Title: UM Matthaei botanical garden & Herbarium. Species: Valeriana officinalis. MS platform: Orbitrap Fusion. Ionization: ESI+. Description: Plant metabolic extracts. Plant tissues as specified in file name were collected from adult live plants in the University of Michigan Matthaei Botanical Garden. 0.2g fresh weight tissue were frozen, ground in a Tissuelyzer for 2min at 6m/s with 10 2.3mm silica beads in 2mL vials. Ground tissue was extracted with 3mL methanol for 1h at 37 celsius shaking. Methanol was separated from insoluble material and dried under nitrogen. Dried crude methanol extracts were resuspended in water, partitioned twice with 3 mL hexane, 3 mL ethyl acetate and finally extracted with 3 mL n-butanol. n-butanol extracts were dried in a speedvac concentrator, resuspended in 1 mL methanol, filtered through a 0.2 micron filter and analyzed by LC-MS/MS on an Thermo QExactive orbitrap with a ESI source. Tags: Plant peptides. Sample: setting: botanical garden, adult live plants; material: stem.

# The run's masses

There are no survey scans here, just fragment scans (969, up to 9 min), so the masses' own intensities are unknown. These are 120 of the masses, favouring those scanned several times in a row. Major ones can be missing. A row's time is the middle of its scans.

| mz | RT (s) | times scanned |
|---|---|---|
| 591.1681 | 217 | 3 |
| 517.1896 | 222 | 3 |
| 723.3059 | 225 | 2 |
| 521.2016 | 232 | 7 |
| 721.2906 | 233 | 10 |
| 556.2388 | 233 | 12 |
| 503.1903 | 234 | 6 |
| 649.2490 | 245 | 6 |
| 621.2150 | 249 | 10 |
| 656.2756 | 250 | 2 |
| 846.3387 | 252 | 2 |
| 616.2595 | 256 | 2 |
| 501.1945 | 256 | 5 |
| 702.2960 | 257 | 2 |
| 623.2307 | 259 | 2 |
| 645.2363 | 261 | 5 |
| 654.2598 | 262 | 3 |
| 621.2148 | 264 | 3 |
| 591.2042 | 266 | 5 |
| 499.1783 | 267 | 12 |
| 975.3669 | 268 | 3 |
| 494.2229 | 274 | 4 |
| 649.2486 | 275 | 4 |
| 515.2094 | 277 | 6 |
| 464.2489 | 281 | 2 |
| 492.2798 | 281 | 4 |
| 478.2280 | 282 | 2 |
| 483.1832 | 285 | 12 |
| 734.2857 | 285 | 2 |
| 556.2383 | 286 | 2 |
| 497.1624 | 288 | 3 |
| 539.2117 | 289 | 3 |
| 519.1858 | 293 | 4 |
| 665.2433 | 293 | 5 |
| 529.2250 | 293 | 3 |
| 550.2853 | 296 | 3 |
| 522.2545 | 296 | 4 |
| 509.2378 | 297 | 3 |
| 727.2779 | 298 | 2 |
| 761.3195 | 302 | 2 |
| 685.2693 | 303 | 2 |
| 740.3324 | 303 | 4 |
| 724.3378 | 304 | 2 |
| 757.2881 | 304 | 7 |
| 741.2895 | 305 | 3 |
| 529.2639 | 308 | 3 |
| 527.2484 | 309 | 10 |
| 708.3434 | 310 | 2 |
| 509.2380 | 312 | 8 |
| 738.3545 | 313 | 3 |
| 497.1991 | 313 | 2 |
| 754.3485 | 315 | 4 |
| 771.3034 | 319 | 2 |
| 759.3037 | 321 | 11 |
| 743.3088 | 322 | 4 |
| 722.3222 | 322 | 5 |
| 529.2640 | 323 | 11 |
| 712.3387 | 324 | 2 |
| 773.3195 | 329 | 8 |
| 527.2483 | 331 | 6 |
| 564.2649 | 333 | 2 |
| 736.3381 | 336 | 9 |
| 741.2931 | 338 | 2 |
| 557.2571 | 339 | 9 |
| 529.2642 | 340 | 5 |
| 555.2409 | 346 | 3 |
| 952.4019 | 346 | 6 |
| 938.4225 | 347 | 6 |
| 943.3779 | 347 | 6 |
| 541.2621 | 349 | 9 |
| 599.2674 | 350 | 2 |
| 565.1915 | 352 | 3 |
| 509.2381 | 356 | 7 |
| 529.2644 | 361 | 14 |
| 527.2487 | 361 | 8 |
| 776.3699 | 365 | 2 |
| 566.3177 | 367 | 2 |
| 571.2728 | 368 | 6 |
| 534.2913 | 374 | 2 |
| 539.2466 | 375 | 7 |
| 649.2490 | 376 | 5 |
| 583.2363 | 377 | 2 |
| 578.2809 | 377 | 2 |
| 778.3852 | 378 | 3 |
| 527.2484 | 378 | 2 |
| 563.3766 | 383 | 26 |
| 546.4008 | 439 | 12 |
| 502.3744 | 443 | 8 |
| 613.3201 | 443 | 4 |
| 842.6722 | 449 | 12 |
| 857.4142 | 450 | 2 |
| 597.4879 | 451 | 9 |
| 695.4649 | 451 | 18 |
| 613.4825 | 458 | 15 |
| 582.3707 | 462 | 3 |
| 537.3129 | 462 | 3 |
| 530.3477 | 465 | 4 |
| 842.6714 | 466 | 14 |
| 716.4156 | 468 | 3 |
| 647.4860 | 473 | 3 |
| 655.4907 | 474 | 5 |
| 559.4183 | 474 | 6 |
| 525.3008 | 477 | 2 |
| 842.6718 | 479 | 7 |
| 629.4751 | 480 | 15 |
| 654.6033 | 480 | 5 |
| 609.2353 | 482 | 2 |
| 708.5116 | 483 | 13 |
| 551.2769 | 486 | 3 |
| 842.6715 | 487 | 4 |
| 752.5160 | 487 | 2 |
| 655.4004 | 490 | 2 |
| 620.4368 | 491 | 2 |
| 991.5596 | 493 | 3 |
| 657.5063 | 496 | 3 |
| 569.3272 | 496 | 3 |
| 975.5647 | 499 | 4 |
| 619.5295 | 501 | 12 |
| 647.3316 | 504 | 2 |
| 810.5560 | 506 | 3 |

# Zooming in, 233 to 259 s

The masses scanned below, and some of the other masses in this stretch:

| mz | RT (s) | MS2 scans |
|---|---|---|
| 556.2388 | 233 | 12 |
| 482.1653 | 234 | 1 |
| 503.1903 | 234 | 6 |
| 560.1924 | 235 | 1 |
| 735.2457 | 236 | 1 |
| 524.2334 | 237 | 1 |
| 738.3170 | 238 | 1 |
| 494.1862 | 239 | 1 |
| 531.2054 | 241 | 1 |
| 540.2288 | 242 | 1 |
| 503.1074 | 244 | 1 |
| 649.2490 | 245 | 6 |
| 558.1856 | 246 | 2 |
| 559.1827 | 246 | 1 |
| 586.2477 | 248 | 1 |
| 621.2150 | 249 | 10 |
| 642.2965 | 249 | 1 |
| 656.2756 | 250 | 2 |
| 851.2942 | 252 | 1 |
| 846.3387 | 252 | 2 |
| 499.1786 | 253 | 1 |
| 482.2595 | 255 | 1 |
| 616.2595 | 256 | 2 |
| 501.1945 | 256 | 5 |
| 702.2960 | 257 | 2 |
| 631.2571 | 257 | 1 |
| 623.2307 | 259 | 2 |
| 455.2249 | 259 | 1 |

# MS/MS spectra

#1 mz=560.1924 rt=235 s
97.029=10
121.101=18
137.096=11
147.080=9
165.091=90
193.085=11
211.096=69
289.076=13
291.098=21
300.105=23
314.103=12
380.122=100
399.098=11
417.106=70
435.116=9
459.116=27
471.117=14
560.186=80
Low-mass fragments fit 121.101 C9H13+, 97.029 C5H5O2+. No confident formula. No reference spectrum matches.

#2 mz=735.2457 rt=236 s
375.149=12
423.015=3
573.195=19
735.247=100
Likely formula C33H44O17 ([M+Na]+, ion C33H44NaO17+). (p = 0.72).
Ranked candidates for C33H44O17 [M+Na]+: Medioresinol Di-O-, COc1cc(C2OCC3C(c4cc(OC)c(OC5OC(CO)C(O)C(O)C5O)c(OC)c4)OCC23)ccc1OC1OC(CO)C(O)C(O)C1O 0.15 | COc1ccc(C2OCC3C(c4cc(OC)c(OC5OC(CO)C(O)C(O)C5O)c(OC)c4)OCC23)cc1OC1OC(CO)C(O)C(O)C1O 0.05 | none of these 0.80
Annotated peaks: 735.247 = C33H44NaO17+ precursor | 573.195 = C27H34NaO12+ | 375.149 = C13H27O12+

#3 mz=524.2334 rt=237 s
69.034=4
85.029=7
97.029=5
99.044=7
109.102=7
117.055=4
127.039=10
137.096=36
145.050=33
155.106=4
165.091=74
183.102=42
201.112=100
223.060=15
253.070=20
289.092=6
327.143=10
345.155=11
Likely formula C22H34O13 ([M+NH4]+, ion C22H38NO13+). (p = 0.92).
Annotated peaks: 345.155 = C16H25O8+ | 327.143 = C16H23O7+ | 289.092 = C12H17O8+ | 253.070 = C12H13O6+ | 223.060 = C11H11O5+ | 201.112 = C10H17O4+ | 183.102 = C10H15O3+ | 165.091 = C10H13O2+ | 145.050 = C6H9O4+ | 137.096 = C9H13O+ | 127.039 = C6H7O3+ | 109.102 = C8H13+ | 99.044 = C5H7O2+ | 97.029 = C5H5O2+ | 85.029 = C4H5O2+ | 69.034 = C4H5O+

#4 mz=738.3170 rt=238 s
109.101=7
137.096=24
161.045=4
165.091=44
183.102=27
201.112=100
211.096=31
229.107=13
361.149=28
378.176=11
Best ion formula, uncertain: C32H52NO18+. (p = 0.63).
Annotated peaks: 378.176 = C16H28NO9+ | 361.149 = C16H25O9+ | 229.107 = C11H17O5+ | 211.096 = C11H15O4+ | 201.112 = C10H17O4+ | 183.102 = C10H15O3+ | 165.091 = C10H13O2+ | 137.096 = C9H13O+ | 109.101 = C8H13+

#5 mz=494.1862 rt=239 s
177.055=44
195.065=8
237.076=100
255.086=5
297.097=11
Likely formula C20H28O13 ([M+NH4]+, ion C20H32NO13+). (p = 0.99).
Annotated peaks: 297.097 = C14H17O7+ | 255.086 = C12H15O6+ | 237.076 = C12H13O5+ | 195.065 = C10H11O4+ | 177.055 = C10H9O3+

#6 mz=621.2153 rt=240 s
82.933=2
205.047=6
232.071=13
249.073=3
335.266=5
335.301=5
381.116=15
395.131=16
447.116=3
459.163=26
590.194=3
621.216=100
Likely formula C28H38O14 ([M+Na]+, ion C28H38NaO14+). (p = 0.97).
Ranked candidates for C28H38O14 [M+Na]+: COc1cc(C=CCO)cc(OC)c1OC(CO)C(O)c1cc(OC)c(OC2OC(CO)C(O)C(O)C2O)c(OC)c1 0.44 | COc1cc(C(O)C(COC2OC(CO)C(O)C(O)C2O)Oc2c(OC)cc(CC=CO)cc2OC)cc(OC)c1O 0.04 | COc1cc(OC(CO)C(O)c2cc(OC)c(OC3OC(CO)C(O)C(O)C3O)c(OC)c2)c(OC)cc1C=CCO 0.04 | none of these 0.48
Annotated peaks: 621.216 = C28H38NaO14+ precursor | 459.163 = C22H28NaO9+ | 395.131 = C17H24NaO9+ | 381.116 = C16H22NaO9+ | 249.073 = C11H14NaO5+ | 232.071 = C11H13NaO4+• | 205.047 = C9H10NaO4+

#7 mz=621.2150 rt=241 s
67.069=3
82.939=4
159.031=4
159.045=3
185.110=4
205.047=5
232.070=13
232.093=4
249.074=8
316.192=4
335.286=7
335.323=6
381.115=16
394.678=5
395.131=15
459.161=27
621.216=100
Likely formula C28H38O14 ([M+Na]+, ion C28H38NaO14+). (p = 0.94). Likely class: Lignan glycosides.
Ranked candidates for C28H38O14 [M+Na]+: COc1cc(C=CCO)cc(OC)c1OC(CO)C(O)c1cc(OC)c(OC2OC(CO)C(O)C(O)C2O)c(OC)c1 0.44 | COc1cc(C(O)C(COC2OC(CO)C(O)C(O)C2O)Oc2c(OC)cc(CC=CO)cc2OC)cc(OC)c1O 0.04 | COc1cc(OC(CO)C(O)c2cc(OC)c(OC3OC(CO)C(O)C(O)C3O)c(OC)c2)c(OC)cc1C=CCO 0.04 | none of these 0.48
Annotated peaks: 621.216 = C28H38NaO14+ precursor | 459.161 = C22H28NaO9+ | 395.131 = C17H24NaO9+ | 381.115 = C16H22NaO9+ | 249.074 = C11H14NaO5+ | 232.070 = C11H13NaO4+• | 205.047 = C9H10NaO4+

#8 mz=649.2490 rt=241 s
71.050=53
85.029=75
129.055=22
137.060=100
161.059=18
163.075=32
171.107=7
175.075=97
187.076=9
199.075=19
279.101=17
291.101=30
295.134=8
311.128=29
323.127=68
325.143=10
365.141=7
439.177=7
Composition C32H41O14+; not identified further. (p = 1.00).
Annotated peaks: 439.177 = C25H27O7+ | 325.143 = C20H21O4+ | 323.127 = C20H19O4+ | 311.128 = C19H19O4+ | 295.134 = C19H19O3+ | 291.101 = C19H15O3+ | 279.101 = C18H15O3+ | 199.075 = C13H11O2+ | 187.076 = C12H11O2+ | 175.075 = C11H11O2+ | 163.075 = C10H11O2+ | 161.059 = C10H9O2+ | 137.060 = C8H9O2+ | 129.055 = C6H9O3+ | 85.029 = C4H5O2+ | 71.050 = C4H7O+

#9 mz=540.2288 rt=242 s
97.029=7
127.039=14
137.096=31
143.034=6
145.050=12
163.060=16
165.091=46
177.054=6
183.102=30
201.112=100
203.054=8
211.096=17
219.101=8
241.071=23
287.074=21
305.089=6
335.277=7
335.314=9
Best ion formula, uncertain: C22H38NO14+. (p = 0.87).
Annotated peaks: 305.089 = C12H17O9+ | 241.071 = C11H13O6+ | 219.101 = C13H15O3+ | 211.096 = C11H15O4+ | 203.054 = C8H11O6+ | 201.112 = C10H17O4+ | 183.102 = C10H15O3+ | 177.054 = C10H9O3+ | 165.091 = C10H13O2+ | 163.060 = C6H11O5+ | 145.050 = C6H9O4+ | 143.034 = C6H7O4+ | 137.096 = C9H13O+ | 127.039 = C6H7O3+ | 97.029 = C5H5O2+

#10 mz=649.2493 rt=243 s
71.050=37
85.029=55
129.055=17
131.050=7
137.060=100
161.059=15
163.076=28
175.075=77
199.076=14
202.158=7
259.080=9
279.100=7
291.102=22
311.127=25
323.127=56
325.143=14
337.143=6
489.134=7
Composition C32H41O14+; not identified further. (p = 1.00).
Annotated peaks: 337.143 = C21H21O4+ | 325.143 = C20H21O4+ | 323.127 = C20H19O4+ | 311.127 = C19H19O4+ | 291.102 = C19H15O3+ | 199.076 = C13H11O2+ | 175.075 = C11H11O2+ | 163.076 = C10H11O2+ | 161.059 = C10H9O2+ | 137.060 = C8H9O2+ | 131.050 = C9H7O+ | 129.055 = C6H9O3+ | 85.029 = C4H5O2+ | 71.050 = C4H7O+

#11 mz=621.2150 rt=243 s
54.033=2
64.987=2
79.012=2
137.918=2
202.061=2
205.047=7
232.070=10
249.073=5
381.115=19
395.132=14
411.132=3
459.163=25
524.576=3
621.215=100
Likely formula C28H38O14 ([M+Na]+, ion C28H38NaO14+). (p = 0.98). Likely class: Lignan glycosides.
Ranked candidates for C28H38O14 [M+Na]+: COc1cc(C=CCO)cc(OC)c1OC(CO)C(O)c1cc(OC)c(OC2OC(CO)C(O)C(O)C2O)c(OC)c1 0.44 | COc1cc(C(O)C(COC2OC(CO)C(O)C(O)C2O)Oc2c(OC)cc(CC=CO)cc2OC)cc(OC)c1O 0.04 | COc1cc(OC(CO)C(O)c2cc(OC)c(OC3OC(CO)C(O)C(O)C3O)c(OC)c2)c(OC)cc1C=CCO 0.04 | none of these 0.48
Annotated peaks: 621.215 = C28H38NaO14+ precursor | 459.163 = C22H28NaO9+ | 395.132 = C17H24NaO9+ | 381.115 = C16H22NaO9+ | 249.073 = C11H14NaO5+ | 232.070 = C11H13NaO4+• | 205.047 = C9H10NaO4+

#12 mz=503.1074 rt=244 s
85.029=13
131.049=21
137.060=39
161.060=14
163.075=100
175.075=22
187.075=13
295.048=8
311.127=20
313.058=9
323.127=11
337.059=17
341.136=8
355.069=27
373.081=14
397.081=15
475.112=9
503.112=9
Low-mass fragments fit 85.029 C4H5O2+. No confident formula. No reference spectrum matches.

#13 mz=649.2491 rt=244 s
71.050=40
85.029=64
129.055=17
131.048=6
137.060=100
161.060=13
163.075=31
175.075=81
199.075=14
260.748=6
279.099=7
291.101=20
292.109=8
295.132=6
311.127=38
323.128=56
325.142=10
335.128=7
Composition C32H41O14+; not identified further. (p = 1.00).
Annotated peaks: 335.128 = C21H19O4+ | 323.128 = C20H19O4+ | 311.127 = C19H19O4+ | 295.132 = C19H19O3+ | 291.101 = C19H15O3+ | 199.075 = C13H11O2+ | 175.075 = C11H11O2+ | 163.075 = C10H11O2+ | 161.060 = C10H9O2+ | 137.060 = C8H9O2+ | 129.055 = C6H9O3+ | 85.029 = C4H5O2+ | 71.050 = C4H7O+

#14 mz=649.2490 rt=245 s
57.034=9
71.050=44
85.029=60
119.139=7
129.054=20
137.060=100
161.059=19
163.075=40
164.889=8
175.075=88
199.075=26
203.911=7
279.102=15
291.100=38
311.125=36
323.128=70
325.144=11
Composition C32H41O14+; not identified further. (p = 1.00).
Annotated peaks: 325.144 = C20H21O4+ | 323.128 = C20H19O4+ | 279.102 = C18H15O3+ | 199.075 = C13H11O2+ | 175.075 = C11H11O2+ | 163.075 = C10H11O2+ | 161.059 = C10H9O2+ | 137.060 = C8H9O2+ | 129.054 = C6H9O3+ | 85.029 = C4H5O2+ | 71.050 = C4H7O+ | 57.034 = C3H5O+

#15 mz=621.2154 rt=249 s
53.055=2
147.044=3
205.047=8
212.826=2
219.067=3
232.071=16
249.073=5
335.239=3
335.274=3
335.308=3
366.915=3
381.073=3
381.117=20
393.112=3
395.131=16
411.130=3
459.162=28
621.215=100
Likely formula C28H38O14 ([M+Na]+, ion C28H38NaO14+). (p = 0.97). Likely class: Lignan glycosides.
Ranked candidates for C28H38O14 [M+Na]+: COc1cc(C=CCO)cc(OC)c1OC(CO)C(O)c1cc(OC)c(OC2OC(CO)C(O)C(O)C2O)c(OC)c1 0.44 | COc1cc(C(O)C(COC2OC(CO)C(O)C(O)C2O)Oc2c(OC)cc(CC=CO)cc2OC)cc(OC)c1O 0.04 | COc1cc(OC(CO)C(O)c2cc(OC)c(OC3OC(CO)C(O)C(O)C3O)c(OC)c2)c(OC)cc1C=CCO 0.04 | none of these 0.48
Annotated peaks: 621.215 = C28H38NaO14+ precursor | 459.162 = C22H28NaO9+ | 411.130 = C19H23O10+ | 395.131 = C17H24NaO9+ | 249.073 = C11H14NaO5+ | 232.071 = C11H13NaO4+• | 205.047 = C9H10NaO4+ | 147.044 = C9H7O2+

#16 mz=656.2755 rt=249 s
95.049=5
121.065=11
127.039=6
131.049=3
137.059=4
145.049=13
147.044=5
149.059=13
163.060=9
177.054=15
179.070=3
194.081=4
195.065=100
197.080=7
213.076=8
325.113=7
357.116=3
Likely formula C27H42O17 ([M+NH4]+, ion C27H46NO17+). (p = 1.00). Likely class: Organooxygen compounds.
Annotated peaks: 325.113 = C12H21O10+ | 213.076 = C10H13O5+ | 197.080 = C10H13O4+ | 195.065 = C10H11O4+ | 177.054 = C10H9O3+ | 163.060 = C6H11O5+ | 149.059 = C9H9O2+ | 147.044 = C9H7O2+ | 145.049 = C6H9O4+ | 127.039 = C6H7O3+ | 121.065 = C8H9O+ | 95.049 = C6H7O+

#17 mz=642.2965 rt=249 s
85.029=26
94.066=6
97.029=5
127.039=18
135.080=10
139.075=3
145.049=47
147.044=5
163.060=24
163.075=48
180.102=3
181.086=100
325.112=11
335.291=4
Likely formula C27H44O16 ([M+NH4]+, ion C27H48NO16+). (p = 0.99). Likely class: Prenol lipids.
Annotated peaks: 325.112 = C12H21O10+ | 181.086 = C10H13O3+ | 163.075 = C10H11O2+ | 163.060 = C6H11O5+ | 147.044 = C9H7O2+ | 145.049 = C6H9O4+ | 135.080 = C9H11O+ | 127.039 = C6H7O3+ | 97.029 = C5H5O2+ | 85.029 = C4H5O2+

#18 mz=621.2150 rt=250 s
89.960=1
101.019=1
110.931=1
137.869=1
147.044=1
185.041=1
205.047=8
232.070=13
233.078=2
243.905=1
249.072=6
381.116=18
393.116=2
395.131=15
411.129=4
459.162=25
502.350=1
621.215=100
Likely formula C28H38O14 ([M+Na]+, ion C28H38NaO14+). (p = 0.99). Likely class: Lignan glycosides.
Ranked candidates for C28H38O14 [M+Na]+: COc1cc(C=CCO)cc(OC)c1OC(CO)C(O)c1cc(OC)c(OC2OC(CO)C(O)C(O)C2O)c(OC)c1 0.44 | COc1cc(C(O)C(COC2OC(CO)C(O)C(O)C2O)Oc2c(OC)cc(CC=CO)cc2OC)cc(OC)c1O 0.04 | COc1cc(OC(CO)C(O)c2cc(OC)c(OC3OC(CO)C(O)C(O)C3O)c(OC)c2)c(OC)cc1C=CCO 0.04 | none of these 0.48
Annotated peaks: 621.215 = C28H38NaO14+ precursor | 459.162 = C22H28NaO9+ | 411.129 = C19H23O10+ | 395.131 = C17H24NaO9+ | 393.116 = C17H22NaO9+ | 381.116 = C16H22NaO9+ | 249.072 = C11H14NaO5+ | 233.078 = C11H14NaO4+ | 232.070 = C11H13NaO4+• | 205.047 = C9H10NaO4+ | 185.041 = C6H10NaO5+ | 147.044 = C9H7O2+

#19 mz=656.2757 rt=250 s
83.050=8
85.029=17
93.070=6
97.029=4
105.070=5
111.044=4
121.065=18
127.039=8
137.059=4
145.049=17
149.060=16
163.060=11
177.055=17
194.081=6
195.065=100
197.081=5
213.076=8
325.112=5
Likely formula C27H42O17 ([M+NH4]+, ion C27H46NO17+). (p = 1.00). Likely class: Organooxygen compounds.
Annotated peaks: 325.112 = C12H21O10+ | 213.076 = C10H13O5+ | 197.081 = C10H13O4+ | 195.065 = C10H11O4+ | 194.081 = C10H12NO3+ | 177.055 = C10H9O3+ | 163.060 = C6H11O5+ | 149.060 = C9H9O2+ | 145.049 = C6H9O4+ | 127.039 = C6H7O3+ | 121.065 = C8H9O+ | 111.044 = C6H7O2+ | 105.070 = C8H9+ | 97.029 = C5H5O2+ | 93.070 = C7H9+ | 85.029 = C4H5O2+ | 83.050 = C5H7O+

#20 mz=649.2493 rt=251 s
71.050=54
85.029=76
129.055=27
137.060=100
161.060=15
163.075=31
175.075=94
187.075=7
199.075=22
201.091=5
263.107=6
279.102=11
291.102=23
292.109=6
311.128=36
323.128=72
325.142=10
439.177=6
Composition C32H41O14+; not identified further. (p = 1.00).
Annotated peaks: 439.177 = C25H27O7+ | 325.142 = C20H21O4+ | 323.128 = C20H19O4+ | 311.128 = C19H19O4+ | 291.102 = C19H15O3+ | 279.102 = C18H15O3+ | 263.107 = C18H15O2+ | 201.091 = C13H13O2+ | 199.075 = C13H11O2+ | 187.075 = C12H11O2+ | 175.075 = C11H11O2+ | 163.075 = C10H11O2+ | 161.060 = C10H9O2+ | 137.060 = C8H9O2+ | 129.055 = C6H9O3+ | 85.029 = C4H5O2+ | 71.050 = C4H7O+

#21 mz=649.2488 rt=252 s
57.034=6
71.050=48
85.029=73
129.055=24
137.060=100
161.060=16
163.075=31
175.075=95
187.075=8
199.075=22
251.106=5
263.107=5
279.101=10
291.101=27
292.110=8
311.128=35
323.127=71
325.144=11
Composition C32H41O14+; not identified further. (p = 1.00).
Annotated peaks: 325.144 = C20H21O4+ | 323.127 = C20H19O4+ | 311.128 = C19H19O4+ | 291.101 = C19H15O3+ | 279.101 = C18H15O3+ | 263.107 = C18H15O2+ | 251.106 = C17H15O2+ | 199.075 = C13H11O2+ | 187.075 = C12H11O2+ | 175.075 = C11H11O2+ | 163.075 = C10H11O2+ | 161.060 = C10H9O2+ | 137.060 = C8H9O2+ | 129.055 = C6H9O3+ | 85.029 = C4H5O2+ | 71.050 = C4H7O+ | 57.034 = C3H5O+

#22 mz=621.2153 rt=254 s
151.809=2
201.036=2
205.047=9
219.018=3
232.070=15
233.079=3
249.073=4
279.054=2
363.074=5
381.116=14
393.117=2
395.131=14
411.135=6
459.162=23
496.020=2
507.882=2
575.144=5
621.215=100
Likely formula C28H38O14 ([M+Na]+, ion C28H38NaO14+). (p = 0.96).
Ranked candidates for C28H38O14 [M+Na]+: COc1cc(C=CCO)cc(OC)c1OC(CO)C(O)c1cc(OC)c(OC2OC(CO)C(O)C(O)C2O)c(OC)c1 0.44 | COc1cc(C(O)C(COC2OC(CO)C(O)C(O)C2O)Oc2c(OC)cc(CC=CO)cc2OC)cc(OC)c1O 0.04 | COc1cc(OC(CO)C(O)c2cc(OC)c(OC3OC(CO)C(O)C(O)C3O)c(OC)c2)c(OC)cc1C=CCO 0.04 | none of these 0.48
Annotated peaks: 621.215 = C28H38NaO14+ precursor | 459.162 = C22H28NaO9+ | 395.131 = C17H24NaO9+ | 381.116 = C16H22NaO9+ | 249.073 = C11H14NaO5+ | 233.079 = C11H14NaO4+ | 232.070 = C11H13NaO4+• | 205.047 = C9H10NaO4+

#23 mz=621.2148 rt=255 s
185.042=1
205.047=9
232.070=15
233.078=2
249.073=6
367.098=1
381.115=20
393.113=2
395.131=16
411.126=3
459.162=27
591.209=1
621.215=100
Likely formula C28H38O14 ([M+Na]+, ion C28H38NaO14+). (p = 0.99).
Ranked candidates for C28H38O14 [M+Na]+: COc1cc(C=CCO)cc(OC)c1OC(CO)C(O)c1cc(OC)c(OC2OC(CO)C(O)C(O)C2O)c(OC)c1 0.44 | COc1cc(C(O)C(COC2OC(CO)C(O)C(O)C2O)Oc2c(OC)cc(CC=CO)cc2OC)cc(OC)c1O 0.04 | COc1cc(OC(CO)C(O)c2cc(OC)c(OC3OC(CO)C(O)C(O)C3O)c(OC)c2)c(OC)cc1C=CCO 0.04 | none of these 0.48
Annotated peaks: 621.215 = C28H38NaO14+ precursor | 459.162 = C22H28NaO9+ | 411.126 = C17H24NaO10+ | 395.131 = C17H24NaO9+ | 381.115 = C16H22NaO9+ | 249.073 = C11H14NaO5+ | 233.078 = C11H14NaO4+ | 232.070 = C11H13NaO4+• | 205.047 = C9H10NaO4+

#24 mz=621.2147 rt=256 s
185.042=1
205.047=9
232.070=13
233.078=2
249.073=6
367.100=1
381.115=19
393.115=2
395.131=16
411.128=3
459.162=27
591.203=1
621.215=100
Likely formula C28H38O14 ([M+Na]+, ion C28H38NaO14+). (p = 0.99). Likely class: Lignan glycosides.
Ranked candidates for C28H38O14 [M+Na]+: COc1cc(C=CCO)cc(OC)c1OC(CO)C(O)c1cc(OC)c(OC2OC(CO)C(O)C(O)C2O)c(OC)c1 0.44 | COc1cc(C(O)C(COC2OC(CO)C(O)C(O)C2O)Oc2c(OC)cc(CC=CO)cc2OC)cc(OC)c1O 0.04 | COc1cc(OC(CO)C(O)c2cc(OC)c(OC3OC(CO)C(O)C(O)C3O)c(OC)c2)c(OC)cc1C=CCO 0.04 | none of these 0.48
Annotated peaks: 621.215 = C28H38NaO14+ precursor | 591.203 = C27H36NaO13+ | 459.162 = C22H28NaO9+ | 395.131 = C17H24NaO9+ | 393.115 = C17H22NaO9+ | 381.115 = C16H22NaO9+ | 367.100 = C15H20NaO9+ | 249.073 = C11H14NaO5+ | 233.078 = C11H14NaO4+ | 232.070 = C11H13NaO4+• | 205.047 = C9H10NaO4+

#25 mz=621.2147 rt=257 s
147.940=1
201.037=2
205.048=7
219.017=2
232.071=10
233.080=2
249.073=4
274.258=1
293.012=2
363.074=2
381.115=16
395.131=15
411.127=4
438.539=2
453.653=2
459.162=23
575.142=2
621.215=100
Likely formula C28H38O14 ([M+Na]+, ion C28H38NaO14+). (p = 0.97). Likely class: Lignan glycosides.
Ranked candidates for C28H38O14 [M+Na]+: COc1cc(C=CCO)cc(OC)c1OC(CO)C(O)c1cc(OC)c(OC2OC(CO)C(O)C(O)C2O)c(OC)c1 0.44 | COc1cc(C(O)C(COC2OC(CO)C(O)C(O)C2O)Oc2c(OC)cc(CC=CO)cc2OC)cc(OC)c1O 0.04 | COc1cc(OC(CO)C(O)c2cc(OC)c(OC3OC(CO)C(O)C(O)C3O)c(OC)c2)c(OC)cc1C=CCO 0.04 | none of these 0.48
Annotated peaks: 621.215 = C28H38NaO14+ precursor | 459.162 = C22H28NaO9+ | 395.131 = C17H24NaO9+ | 381.115 = C16H22NaO9+ | 293.012 = C7H10NaO11+ | 249.073 = C11H14NaO5+ | 233.080 = C11H14NaO4+ | 232.071 = C11H13NaO4+• | 205.048 = C9H10NaO4+ | 201.037 = C6H10NaO6+

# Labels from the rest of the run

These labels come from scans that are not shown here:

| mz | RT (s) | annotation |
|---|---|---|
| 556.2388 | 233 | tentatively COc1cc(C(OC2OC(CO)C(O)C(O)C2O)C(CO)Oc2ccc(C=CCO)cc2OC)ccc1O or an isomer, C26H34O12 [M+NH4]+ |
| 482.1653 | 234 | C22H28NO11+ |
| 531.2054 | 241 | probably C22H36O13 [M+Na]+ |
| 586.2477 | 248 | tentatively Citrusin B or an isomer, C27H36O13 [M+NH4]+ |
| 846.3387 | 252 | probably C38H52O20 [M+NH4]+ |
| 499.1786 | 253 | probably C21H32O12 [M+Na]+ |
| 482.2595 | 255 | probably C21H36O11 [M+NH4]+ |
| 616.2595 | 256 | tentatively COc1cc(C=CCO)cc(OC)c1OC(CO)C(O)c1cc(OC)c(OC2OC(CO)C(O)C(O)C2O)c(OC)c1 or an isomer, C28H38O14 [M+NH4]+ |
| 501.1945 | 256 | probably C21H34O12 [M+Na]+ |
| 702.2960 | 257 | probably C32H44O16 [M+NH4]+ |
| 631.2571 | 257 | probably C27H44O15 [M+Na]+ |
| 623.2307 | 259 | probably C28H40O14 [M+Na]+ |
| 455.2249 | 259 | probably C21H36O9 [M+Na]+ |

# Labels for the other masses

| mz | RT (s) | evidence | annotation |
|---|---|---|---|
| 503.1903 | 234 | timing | probably [M+H-2H2O]+ of the molecule that gives 556.2388 (C26H34O12) |
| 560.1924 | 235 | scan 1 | not assigned |
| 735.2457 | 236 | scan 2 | probably C33H44O17 [M+Na]+ |
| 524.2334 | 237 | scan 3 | probably C22H34O13 [M+NH4]+ |
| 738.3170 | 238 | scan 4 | tentatively C32H52NO18+ |
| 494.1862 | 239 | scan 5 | probably C20H28O13 [M+NH4]+ |
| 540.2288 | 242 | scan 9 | tentatively C22H38NO14+ |
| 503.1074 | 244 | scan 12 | not assigned |
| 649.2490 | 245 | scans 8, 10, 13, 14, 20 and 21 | C32H41O14+ |
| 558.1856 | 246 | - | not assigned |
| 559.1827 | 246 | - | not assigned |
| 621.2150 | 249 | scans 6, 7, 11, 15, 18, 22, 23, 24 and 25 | probably C28H38O14 [M+Na]+ |
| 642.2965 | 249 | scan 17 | probably C27H44O16 [M+NH4]+ |
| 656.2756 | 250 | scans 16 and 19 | probably C27H42O17 [M+NH4]+ |
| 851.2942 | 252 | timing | probably [M+Na]+ of the molecule that gives 846.3387 (C38H52O20) |

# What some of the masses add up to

- At 233 s, 2 masses probably come from one molecule, tentatively COc1cc(C(OC2OC(CO)C(O)C(O)C2O)C(CO)Oc2ccc(C=CCO)cc2OC)ccc1O or an isomer (C26H34O12): 556.2388 [M+NH4]+ and 503.1903 [M+H-2H2O]+.
- At 252 s, 2 masses probably come from one molecule, C38H52O20: 846.3387 [M+NH4]+ and 851.2942 [M+Na]+.